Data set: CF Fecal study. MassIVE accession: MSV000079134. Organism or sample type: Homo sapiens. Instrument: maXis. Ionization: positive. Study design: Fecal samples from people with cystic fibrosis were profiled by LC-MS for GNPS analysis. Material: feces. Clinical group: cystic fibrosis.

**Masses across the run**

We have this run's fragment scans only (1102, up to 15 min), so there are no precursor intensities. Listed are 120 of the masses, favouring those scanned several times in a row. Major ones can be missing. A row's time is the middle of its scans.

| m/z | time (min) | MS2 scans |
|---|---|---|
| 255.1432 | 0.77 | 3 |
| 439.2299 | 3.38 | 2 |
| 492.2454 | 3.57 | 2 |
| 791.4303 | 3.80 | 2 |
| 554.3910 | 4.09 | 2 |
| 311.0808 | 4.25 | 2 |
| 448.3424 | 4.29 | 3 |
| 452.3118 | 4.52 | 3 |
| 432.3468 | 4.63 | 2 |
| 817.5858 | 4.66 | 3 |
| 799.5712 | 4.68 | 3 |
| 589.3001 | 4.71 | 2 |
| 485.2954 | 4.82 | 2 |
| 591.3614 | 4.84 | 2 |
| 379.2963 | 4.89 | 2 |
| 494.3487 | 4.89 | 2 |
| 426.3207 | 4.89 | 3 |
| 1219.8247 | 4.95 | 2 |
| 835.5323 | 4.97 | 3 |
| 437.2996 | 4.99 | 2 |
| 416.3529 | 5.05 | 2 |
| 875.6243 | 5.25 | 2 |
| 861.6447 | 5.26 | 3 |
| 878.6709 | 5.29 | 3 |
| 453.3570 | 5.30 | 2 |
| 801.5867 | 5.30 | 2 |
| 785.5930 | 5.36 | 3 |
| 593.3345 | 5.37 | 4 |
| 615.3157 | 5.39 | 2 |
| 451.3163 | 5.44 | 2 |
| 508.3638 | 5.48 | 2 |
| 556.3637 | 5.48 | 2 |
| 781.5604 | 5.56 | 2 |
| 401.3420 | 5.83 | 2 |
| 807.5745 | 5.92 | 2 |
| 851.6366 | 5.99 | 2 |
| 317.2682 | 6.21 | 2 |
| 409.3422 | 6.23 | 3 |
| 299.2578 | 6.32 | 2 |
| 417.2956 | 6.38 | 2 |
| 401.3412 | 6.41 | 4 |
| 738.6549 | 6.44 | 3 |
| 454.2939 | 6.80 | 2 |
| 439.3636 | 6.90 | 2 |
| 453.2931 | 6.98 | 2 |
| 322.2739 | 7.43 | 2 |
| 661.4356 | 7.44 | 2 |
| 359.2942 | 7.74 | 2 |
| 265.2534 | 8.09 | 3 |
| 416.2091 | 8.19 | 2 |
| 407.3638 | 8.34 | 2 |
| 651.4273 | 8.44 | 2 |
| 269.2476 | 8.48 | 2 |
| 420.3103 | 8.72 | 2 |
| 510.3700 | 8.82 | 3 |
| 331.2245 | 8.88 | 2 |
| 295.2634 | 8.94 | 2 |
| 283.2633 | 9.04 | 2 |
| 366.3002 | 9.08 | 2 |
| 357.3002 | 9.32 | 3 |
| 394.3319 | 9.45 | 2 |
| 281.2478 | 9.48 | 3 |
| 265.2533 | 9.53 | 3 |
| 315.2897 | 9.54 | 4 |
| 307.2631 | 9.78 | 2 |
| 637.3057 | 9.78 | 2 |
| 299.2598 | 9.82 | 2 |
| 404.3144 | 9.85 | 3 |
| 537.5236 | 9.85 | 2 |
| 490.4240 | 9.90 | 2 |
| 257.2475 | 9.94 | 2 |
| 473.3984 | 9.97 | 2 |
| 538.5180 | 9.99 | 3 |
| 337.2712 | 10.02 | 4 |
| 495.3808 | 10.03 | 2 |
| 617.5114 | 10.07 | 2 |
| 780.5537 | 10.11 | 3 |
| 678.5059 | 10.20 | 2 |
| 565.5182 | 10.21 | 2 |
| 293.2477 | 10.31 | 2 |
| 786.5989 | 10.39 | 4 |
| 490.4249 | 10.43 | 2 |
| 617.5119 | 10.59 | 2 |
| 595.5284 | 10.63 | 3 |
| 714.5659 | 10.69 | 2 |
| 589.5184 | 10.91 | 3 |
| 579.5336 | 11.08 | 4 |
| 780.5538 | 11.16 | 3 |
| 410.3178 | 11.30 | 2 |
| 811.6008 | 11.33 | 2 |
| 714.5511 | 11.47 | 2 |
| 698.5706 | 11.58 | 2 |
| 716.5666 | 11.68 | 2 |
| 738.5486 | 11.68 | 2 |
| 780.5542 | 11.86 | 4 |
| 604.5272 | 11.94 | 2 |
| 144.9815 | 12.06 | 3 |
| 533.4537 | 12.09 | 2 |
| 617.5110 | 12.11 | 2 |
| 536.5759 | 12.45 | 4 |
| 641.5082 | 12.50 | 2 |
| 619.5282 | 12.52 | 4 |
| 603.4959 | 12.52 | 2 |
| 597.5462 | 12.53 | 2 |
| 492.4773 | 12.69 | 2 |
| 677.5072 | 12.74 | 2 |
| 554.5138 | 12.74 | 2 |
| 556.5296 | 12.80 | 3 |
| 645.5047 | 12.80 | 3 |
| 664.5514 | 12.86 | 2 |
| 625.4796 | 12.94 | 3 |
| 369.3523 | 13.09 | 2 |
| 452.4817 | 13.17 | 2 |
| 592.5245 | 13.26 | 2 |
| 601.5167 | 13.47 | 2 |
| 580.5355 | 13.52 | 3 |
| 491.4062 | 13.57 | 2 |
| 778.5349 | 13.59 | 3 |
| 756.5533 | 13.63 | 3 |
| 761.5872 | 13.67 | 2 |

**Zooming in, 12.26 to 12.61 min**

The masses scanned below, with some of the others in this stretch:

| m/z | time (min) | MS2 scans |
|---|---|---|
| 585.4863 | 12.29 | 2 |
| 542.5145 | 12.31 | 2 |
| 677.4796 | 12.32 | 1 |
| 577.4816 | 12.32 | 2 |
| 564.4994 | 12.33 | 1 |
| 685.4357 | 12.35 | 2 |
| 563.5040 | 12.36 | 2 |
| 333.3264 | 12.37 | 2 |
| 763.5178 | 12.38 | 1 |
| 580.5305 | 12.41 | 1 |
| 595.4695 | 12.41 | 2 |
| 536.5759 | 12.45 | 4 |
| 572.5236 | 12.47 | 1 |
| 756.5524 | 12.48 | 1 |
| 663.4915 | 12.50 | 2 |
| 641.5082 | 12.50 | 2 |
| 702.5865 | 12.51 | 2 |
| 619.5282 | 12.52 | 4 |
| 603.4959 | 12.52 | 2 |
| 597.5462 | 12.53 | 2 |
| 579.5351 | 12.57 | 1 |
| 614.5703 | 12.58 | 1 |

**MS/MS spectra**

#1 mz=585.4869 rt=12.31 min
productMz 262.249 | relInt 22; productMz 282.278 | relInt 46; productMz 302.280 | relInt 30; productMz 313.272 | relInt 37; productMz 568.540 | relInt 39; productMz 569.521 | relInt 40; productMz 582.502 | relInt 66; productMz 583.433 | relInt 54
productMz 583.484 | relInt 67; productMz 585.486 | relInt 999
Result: Ion formula C36H66NaO4+; adduct and structure open. Another ion of the same compound would help confirm this.

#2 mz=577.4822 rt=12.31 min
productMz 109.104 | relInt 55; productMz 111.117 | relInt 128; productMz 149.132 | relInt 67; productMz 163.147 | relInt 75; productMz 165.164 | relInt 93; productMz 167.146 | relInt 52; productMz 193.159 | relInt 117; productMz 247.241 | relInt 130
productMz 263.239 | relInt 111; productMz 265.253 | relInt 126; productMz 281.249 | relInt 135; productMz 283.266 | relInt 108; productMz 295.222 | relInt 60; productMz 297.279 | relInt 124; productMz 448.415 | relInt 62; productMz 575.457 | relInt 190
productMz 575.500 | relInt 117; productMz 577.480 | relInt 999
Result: Ion formula probably C36H65O5+.

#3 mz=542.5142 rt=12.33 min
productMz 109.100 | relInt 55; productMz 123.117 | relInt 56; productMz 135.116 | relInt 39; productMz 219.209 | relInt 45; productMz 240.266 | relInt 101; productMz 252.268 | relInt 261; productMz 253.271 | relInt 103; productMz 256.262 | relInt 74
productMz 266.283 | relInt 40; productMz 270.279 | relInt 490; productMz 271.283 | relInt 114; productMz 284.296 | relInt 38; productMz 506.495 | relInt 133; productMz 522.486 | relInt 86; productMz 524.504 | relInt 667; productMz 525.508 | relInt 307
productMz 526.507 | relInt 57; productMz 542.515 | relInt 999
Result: Ion C33H68NO4+, likely [M+H]+ of C33H67NO4; structure open. Confidence 0.95. Likely class: Sphingolipids.
Annotated peaks:
m/z 109.100 C8H13+
m/z 123.117 C9H15+
m/z 135.116 C10H15+
m/z 252.268 C17H34N+
m/z 256.262 C16H34NO+
m/z 266.283 C18H36N+
m/z 270.279 C17H36NO+
m/z 506.495 C33H64NO2+ (2 H2O lost)
m/z 524.504 C33H66NO3+ (H2O lost)
m/z 542.515 precursor

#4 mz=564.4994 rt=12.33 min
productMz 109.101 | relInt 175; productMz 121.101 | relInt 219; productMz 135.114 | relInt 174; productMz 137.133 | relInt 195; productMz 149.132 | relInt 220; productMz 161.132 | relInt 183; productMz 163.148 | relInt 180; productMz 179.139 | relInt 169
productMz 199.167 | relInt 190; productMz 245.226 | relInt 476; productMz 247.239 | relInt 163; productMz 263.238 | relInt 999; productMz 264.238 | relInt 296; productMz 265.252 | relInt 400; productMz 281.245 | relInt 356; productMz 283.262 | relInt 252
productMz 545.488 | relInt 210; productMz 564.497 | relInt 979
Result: Fragments with one fitting formula: 163.148 C12H19+, 161.132 C12H17+, 149.132 C11H17+, 121.101 C9H13+, 109.101 C8H13+.

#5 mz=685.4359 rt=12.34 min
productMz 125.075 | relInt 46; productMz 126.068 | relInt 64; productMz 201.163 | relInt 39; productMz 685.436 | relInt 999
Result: Ion formula C42H63NaO4P+; adduct and structure open. Another ion of the same compound would help confirm this.

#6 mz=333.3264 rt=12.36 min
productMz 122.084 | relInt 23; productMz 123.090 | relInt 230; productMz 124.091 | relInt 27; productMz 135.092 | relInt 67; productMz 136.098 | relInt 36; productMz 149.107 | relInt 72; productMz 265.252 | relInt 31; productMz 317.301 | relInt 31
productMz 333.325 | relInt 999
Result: Ion formula C22H41N2+; adduct and structure open. This scan alone may not settle the call.

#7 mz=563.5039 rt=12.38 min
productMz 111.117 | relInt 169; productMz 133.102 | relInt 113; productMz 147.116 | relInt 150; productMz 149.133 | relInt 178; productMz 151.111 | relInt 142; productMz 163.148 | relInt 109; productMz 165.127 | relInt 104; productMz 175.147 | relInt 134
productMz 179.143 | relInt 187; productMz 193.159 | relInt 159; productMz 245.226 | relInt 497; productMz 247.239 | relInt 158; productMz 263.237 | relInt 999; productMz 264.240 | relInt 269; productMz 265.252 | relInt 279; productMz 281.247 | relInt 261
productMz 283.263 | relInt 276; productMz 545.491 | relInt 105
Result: Ion formula C36H67O4+; adduct and structure open. Confidence 0.99. Likely class: Fatty Acyls.
Annotated peaks:
m/z 111.117 C8H15+
m/z 133.102 C10H13+
m/z 147.116 C11H15+
m/z 149.133 C11H17+
m/z 151.111 C10H15O+
m/z 163.148 C12H19+
m/z 165.127 C11H17O+
m/z 175.147 C13H19+
m/z 179.143 C12H19O+
m/z 193.159 C13H21O+
m/z 245.226 C18H29+
m/z 263.237 C18H31O+
m/z 265.252 C18H33O+
m/z 281.247 C18H33O2+
m/z 283.263 C18H35O2+
m/z 545.491 C36H65O3+ (H2O lost)

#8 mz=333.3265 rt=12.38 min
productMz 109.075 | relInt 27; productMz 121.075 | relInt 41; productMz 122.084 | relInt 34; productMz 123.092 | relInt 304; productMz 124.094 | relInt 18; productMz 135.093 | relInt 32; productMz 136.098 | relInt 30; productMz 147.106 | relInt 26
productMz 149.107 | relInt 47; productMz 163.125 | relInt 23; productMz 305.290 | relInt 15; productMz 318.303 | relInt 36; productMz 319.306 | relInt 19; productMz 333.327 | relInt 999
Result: Ion formula C22H41N2+; adduct and structure open. Confidence 0.99.
Annotated peaks:
m/z 109.075 C6H9N2+
m/z 121.075 C7H9N2+
m/z 122.084 C7H10N2+•
m/z 123.092 C7H11N2+
m/z 149.107 C9H13N2+
m/z 318.303 C21H38N2+•
m/z 333.327 precursor

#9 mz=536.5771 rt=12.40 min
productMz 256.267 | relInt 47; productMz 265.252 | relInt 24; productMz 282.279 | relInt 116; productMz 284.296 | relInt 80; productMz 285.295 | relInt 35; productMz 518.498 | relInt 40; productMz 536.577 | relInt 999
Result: Ion formula C36H74NO+; adduct and structure open. This scan alone may not settle the call.

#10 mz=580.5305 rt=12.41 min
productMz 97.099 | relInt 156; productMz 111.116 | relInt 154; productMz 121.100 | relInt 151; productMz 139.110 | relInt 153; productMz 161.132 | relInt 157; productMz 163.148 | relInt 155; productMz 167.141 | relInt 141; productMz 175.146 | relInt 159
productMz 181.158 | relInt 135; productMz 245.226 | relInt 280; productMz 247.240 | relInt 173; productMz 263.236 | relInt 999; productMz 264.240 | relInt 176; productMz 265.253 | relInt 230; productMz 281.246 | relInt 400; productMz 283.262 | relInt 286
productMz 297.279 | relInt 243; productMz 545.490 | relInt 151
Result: [M+NH4]+ of C36H66O4; a weak lead is FAHFA 36:2, CCCCCC=CCC=CCCCCCCCC(=O)OC(CCCCCCCCC)CCCCCCCC(=O)O or something close to it. Confidence 0.59.
Annotated peaks:
m/z 111.116 C8H15+
m/z 121.100 C9H13+
m/z 161.132 C12H17+
m/z 163.148 C12H19+
m/z 181.158 C12H21O+
m/z 245.226 C18H29+
m/z 247.240 C18H31+
m/z 263.236 C18H31O+
m/z 265.253 C18H33O+
m/z 281.246 C18H33O2+
m/z 283.262 C18H35O2+
m/z 297.279 C19H37O2+
m/z 545.490 C36H65O3+ (H2O + NH3 lost)
Ranked candidates for C36H66O4 [M+NH4]+:
15% FAHFA 36:2, CCCCCC=CCC=CCCCCCCCC(=O)OC(CCCCCCCCC)CCCCCCCC(=O)O
13% [(Z)-octadec-9-enoyl] (Z)-octadec-9-eneperoxoate, CCCCCCCCC=CCCCCCCCC(=O)OOC(=O)CCCCCCCC=CCCCCCCCC
7% 12-[(9Z,12Z)-octadeca-9,12-dienoyl]oxyoctadecanoic acid, CCCCCC=CCC=CCCCCCCCC(=O)OC(CCCCCC)CCCCCCCCCCC(=O)O
7% 8-[(9Z,12Z)-octadeca-9,12-dienoyl]oxyoctadecanoic acid, CCCCCC=CCC=CCCCCCCCC(=O)OC(CCCCCCCCCC)CCCCCCC(=O)O
5% 10-[(9Z,12Z)-octadeca-9,12-dienoyl]oxyoctadecanoic acid, CCCCCC=CCC=CCCCCCCCC(=O)OC(CCCCCCCC)CCCCCCCCC(=O)O
53% something else

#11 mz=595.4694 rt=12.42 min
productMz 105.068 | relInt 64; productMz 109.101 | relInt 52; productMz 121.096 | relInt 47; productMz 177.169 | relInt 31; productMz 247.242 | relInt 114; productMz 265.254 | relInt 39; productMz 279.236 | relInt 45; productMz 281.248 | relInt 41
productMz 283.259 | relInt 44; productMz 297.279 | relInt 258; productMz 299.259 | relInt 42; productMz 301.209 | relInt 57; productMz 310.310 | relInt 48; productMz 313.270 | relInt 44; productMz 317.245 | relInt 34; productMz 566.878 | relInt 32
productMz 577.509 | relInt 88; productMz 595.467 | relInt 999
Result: Fragments with one fitting formula: 121.096 C4H13N2O2+, 109.101 C8H13+.

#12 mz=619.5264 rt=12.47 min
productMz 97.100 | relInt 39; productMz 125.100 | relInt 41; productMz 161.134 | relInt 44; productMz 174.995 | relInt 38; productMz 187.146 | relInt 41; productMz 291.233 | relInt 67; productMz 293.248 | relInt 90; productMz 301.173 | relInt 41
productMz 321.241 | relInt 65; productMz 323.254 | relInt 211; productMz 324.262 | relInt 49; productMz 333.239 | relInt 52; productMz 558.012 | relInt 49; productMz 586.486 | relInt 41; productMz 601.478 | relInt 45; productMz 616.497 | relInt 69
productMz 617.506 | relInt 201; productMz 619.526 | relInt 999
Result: Ion formula probably C39H71O5+. This scan alone may not settle the call.

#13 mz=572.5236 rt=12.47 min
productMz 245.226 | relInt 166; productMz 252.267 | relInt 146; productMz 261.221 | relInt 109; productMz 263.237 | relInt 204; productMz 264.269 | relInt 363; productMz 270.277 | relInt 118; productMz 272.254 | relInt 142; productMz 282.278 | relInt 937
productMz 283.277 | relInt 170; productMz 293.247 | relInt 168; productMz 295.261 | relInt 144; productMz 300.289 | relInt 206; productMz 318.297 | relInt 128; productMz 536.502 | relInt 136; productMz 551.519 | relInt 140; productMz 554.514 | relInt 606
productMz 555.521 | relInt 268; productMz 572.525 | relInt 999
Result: Ion C34H70NO5+, likely [M+H]+ of C34H69NO5; structure open. Confidence 0.95.
Annotated peaks:
m/z 245.226 C18H29+
m/z 252.267 C17H34N+
m/z 261.221 C18H29O+
m/z 263.237 C18H31O+
m/z 264.269 C18H34N+
m/z 270.277 C17H36NO+
m/z 282.278 C18H36NO+
m/z 293.247 C19H33O2+
m/z 295.261 C19H35O2+
m/z 300.289 C18H38NO2+
m/z 536.502 C34H66NO3+ (2 H2O lost)
m/z 554.514 C34H68NO4+ (H2O lost)
m/z 572.525 precursor

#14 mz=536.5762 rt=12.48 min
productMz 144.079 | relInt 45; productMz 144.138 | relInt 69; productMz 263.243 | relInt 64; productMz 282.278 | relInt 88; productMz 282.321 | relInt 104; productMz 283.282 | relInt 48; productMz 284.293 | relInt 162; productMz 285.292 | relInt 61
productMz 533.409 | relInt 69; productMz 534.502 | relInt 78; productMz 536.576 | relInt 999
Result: [M+H]+ of C36H73NO; a weak lead is N-octadecyloctadecanamide, CCCCCCCCCCCCCCCCCCNC(=O)CCCCCCCCCCCCCCCCC or something close to it.

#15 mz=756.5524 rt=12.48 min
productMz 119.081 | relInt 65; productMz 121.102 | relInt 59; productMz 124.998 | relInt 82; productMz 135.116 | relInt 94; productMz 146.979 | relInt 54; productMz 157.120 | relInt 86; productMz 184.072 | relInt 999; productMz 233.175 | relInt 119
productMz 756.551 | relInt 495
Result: Ion formula C42H79NO8P+; adduct and structure open. Confidence 0.95. Likely class: Glycerophospholipids.
Annotated peaks:
m/z 135.116 C10H15+
m/z 184.072 C5H15NO4P+
m/z 233.175 C12H25O4+
m/z 756.551 precursor

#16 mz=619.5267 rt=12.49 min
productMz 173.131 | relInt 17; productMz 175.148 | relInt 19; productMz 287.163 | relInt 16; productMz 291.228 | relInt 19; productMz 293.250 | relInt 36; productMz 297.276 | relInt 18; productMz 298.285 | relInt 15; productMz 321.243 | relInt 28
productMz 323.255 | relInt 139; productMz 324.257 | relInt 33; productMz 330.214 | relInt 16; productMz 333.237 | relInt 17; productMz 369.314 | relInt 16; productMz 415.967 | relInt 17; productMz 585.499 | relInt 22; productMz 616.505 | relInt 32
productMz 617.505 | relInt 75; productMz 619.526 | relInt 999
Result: Ion formula probably C39H71O5+. This scan alone may not settle the call.

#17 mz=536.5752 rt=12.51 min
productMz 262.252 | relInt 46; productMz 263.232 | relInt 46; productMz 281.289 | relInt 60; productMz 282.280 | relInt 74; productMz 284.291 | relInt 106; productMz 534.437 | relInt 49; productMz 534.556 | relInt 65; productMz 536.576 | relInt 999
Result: Ion formula probably C36H74NO+. This scan alone may not settle the call.

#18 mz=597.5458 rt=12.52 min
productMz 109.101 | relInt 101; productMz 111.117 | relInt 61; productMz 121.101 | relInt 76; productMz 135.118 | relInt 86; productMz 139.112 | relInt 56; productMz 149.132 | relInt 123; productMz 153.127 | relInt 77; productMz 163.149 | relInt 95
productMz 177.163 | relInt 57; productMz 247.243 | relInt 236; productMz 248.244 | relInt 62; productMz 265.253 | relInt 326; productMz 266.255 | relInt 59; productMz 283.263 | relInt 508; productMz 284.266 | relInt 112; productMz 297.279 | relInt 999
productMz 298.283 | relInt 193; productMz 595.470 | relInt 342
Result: Ion C37H73O5+, likely [M+H]+ of C37H72O5; structure open. Confidence 0.91. Likely class: Fatty Acyls.
Annotated peaks:
m/z 109.101 C8H13+
m/z 111.117 C8H15+
m/z 121.101 C9H13+
m/z 139.112 C9H15O+
m/z 149.132 C11H17+
m/z 153.127 C10H17O+
m/z 163.149 C12H19+
m/z 177.163 C13H21+
m/z 247.243 C18H31+
m/z 265.253 C18H33O+
m/z 283.263 C18H35O2+
m/z 297.279 C19H37O2+
Ranked candidates for C37H72O5 [M+H]+:
10% (18-methoxy-18-oxooctadecan-7-yl) 12-hydroxyoctadecanoate, CCCCCCC(O)CCCCCCCCCCC(=O)OC(CCCCCC)CCCCCCCCCCC(=O)OC
3% CCCCCCCCC(CCCCCCCCC(=O)OC)OC(=O)CCCCCCCCCCC(O)CCCCCC (in silico)
87% something else

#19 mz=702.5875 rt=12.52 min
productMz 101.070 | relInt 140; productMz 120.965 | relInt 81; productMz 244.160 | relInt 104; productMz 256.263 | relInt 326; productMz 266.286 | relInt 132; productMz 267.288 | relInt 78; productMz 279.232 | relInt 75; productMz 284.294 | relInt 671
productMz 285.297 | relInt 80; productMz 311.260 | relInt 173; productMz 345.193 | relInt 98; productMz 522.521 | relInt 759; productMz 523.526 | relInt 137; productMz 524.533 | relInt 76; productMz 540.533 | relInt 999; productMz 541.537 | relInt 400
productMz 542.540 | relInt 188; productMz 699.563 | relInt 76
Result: Tentatively the lipid HexCer 34:0;O2 (C40H79NO8, [M+H]+). Confidence 0.61.
Annotated peaks:
m/z 256.263 C16H34NO+
m/z 279.232 C18H31O2+
m/z 284.294 C18H38NO+
m/z 311.260 C22H33N+•
m/z 522.521 C34H68NO2+
m/z 540.533 C34H70NO3+

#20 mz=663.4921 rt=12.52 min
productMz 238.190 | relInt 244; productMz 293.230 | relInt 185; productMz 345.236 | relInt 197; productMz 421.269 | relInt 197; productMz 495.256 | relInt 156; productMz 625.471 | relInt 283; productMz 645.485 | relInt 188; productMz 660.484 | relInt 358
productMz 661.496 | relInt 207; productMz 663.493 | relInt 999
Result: Ion formula C36H68N2NaO7+; adduct and structure open. This scan alone may not settle the call.

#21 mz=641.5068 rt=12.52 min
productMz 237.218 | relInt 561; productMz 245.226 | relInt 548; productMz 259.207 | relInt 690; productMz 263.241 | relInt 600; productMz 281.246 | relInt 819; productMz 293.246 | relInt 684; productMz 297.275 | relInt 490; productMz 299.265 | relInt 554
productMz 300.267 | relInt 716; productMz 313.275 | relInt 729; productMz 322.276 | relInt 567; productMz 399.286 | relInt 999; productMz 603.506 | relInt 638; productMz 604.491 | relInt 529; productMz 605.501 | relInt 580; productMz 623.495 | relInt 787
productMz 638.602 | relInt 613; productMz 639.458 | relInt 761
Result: Comes out with scan 18, and together they fit one molecule, C37H72O5, as [M+H]+ there and [M+2Na-H]+ here. Without that clue: Ion formula C36H69N2O7+; adduct and structure open. This scan alone may not settle the call.

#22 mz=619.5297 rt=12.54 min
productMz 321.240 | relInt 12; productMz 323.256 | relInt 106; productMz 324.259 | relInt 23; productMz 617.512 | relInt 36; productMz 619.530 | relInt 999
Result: Elutes with scan 18, and together they fit one molecule, C37H72O5, as [M+H]+ there and [M+Na]+ here. So this ion is probably C37H72NaO5+.

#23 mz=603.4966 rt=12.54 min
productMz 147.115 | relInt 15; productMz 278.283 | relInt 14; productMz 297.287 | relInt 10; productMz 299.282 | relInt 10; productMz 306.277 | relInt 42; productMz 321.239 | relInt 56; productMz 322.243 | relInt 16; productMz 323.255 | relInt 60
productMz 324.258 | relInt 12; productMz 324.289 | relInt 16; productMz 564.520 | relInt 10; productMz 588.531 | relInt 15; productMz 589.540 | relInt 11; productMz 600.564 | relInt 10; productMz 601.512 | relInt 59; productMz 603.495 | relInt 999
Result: Ion formula C36H68NaO5+; adduct and structure open. This scan alone may not settle the call.

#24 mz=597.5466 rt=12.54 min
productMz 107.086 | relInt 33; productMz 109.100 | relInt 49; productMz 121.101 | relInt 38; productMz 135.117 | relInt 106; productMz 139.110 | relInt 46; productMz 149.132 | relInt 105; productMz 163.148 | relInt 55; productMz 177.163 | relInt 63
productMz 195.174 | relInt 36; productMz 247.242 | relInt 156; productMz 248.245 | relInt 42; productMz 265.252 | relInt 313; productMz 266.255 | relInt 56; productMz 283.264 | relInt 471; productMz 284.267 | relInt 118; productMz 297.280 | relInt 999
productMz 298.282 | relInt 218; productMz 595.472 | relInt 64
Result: Ion C37H73O5+, likely [M+H]+ of C37H72O5; structure open.

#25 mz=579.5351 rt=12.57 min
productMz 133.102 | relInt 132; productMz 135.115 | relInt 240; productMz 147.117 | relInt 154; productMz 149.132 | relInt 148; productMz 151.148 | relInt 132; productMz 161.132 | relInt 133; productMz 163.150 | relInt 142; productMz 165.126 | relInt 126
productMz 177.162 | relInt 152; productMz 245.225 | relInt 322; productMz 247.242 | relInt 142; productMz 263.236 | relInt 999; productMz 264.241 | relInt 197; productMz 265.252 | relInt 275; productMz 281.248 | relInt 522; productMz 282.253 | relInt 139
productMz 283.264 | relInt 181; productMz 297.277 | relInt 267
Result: Ion formula C37H71O4+; adduct and structure open. Confidence 0.99.
Annotated peaks:
m/z 147.117 C11H15+
m/z 149.132 C11H17+
m/z 151.148 C11H19+
m/z 161.132 C12H17+
m/z 165.126 C11H17O+
m/z 245.225 C18H29+
m/z 247.242 C18H31+
m/z 263.236 C18H31O+
m/z 265.252 C18H33O+
m/z 281.248 C18H33O2+
m/z 283.264 C18H35O2+
m/z 297.277 C19H37O2+

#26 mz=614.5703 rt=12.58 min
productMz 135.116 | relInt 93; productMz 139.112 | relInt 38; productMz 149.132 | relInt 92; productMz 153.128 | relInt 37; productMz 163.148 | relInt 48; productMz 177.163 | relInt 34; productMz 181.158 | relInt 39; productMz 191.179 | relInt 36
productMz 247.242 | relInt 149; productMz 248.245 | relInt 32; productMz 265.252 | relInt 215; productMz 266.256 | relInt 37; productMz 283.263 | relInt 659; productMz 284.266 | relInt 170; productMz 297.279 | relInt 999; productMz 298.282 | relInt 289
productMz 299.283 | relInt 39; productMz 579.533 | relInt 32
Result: [M+NH4]+ of C37H72O5; a weak lead is (18-methoxy-18-oxooctadecan-7-yl) 12-hydroxyoctadecanoate, CCCCCCC(O)CCCCCCCCCCC(=O)OC(CCCCCC)CCCCCCCCCCC(=O)OC or something close to it. Confidence 0.52. Likely class: Fatty Acyls.
Annotated peaks:
m/z 135.116 C10H15+
m/z 149.132 C11H17+
m/z 163.148 C12H19+
m/z 247.242 C18H31+
m/z 265.252 C18H33O+
m/z 283.263 C18H35O2+
m/z 297.279 C19H37O2+
Ranked candidates for C37H72O5 [M+NH4]+:
18% (18-methoxy-18-oxooctadecan-7-yl) 12-hydroxyoctadecanoate, CCCCCCC(O)CCCCCCCCCCC(=O)OC(CCCCCC)CCCCCCCCCCC(=O)OC
82% something else

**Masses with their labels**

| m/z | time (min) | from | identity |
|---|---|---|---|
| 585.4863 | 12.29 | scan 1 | probably C36H66NaO4+ |
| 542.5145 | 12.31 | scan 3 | probably C33H67NO4 [M+H]+ |
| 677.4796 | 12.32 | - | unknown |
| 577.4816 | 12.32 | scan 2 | tentatively C36H65O5+ |
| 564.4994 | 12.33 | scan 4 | unknown |
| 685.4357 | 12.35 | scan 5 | probably C42H63NaO4P+ |
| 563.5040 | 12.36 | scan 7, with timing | probably [M+H]+ of the molecule that gives 580.5305 (tentatively FAHFA 36:2 or an isomer) |
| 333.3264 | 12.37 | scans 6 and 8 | probably C22H41N2+ |
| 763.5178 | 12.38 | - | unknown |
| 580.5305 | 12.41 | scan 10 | tentatively FAHFA 36:2 or an isomer, C36H66O4 [M+NH4]+ |
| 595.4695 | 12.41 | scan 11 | unknown |
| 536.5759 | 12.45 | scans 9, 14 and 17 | tentatively N-octadecyloctadecanamide or an isomer, C36H73NO [M+H]+, usually a lab contaminant |
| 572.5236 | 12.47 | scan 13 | probably C34H69NO5 [M+H]+ |
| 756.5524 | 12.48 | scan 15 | C42H79NO8P+ |
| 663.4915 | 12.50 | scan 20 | probably C36H68N2NaO7+ |
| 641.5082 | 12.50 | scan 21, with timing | probably C36H69N2O7+, though it may just be [M+2Na-H]+ of the molecule that gives 614.5703 (C37H72O5) |
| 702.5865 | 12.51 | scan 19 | tentatively HexCer 34:0;O2, C40H79NO8 [M+H]+ |
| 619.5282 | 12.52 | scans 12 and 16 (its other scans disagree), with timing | tentatively C39H71O5+, though it may just be [M+Na]+ of the molecule that gives 597.5462 (C37H72O5) |
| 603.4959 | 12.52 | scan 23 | probably C36H68NaO5+ |
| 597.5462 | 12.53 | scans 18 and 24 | probably C37H72O5 [M+H]+ |
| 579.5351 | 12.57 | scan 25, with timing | probably [M+H-H2O]+ of the molecule that gives 614.5703 (C37H72O5) |
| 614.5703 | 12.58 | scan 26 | tentatively (18-methoxy-18-oxooctadecan-7-yl) 12-hydroxyoctadecanoate or an isomer, C37H72O5 [M+NH4]+ |

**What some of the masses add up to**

- At 12.41 min, 2 masses probably come from one molecule, tentatively FAHFA 36:2 or an isomer (C36H66O4): 580.5305 [M+NH4]+ and 563.5040 [M+H]+.
- At 12.58 min, 2 masses probably come from one molecule, tentatively (18-methoxy-18-oxooctadecan-7-yl) 12-hydroxyoctadecanoate or an isomer (C37H72O5): 614.5703 [M+NH4]+ and 579.5351 [M+H-H2O]+.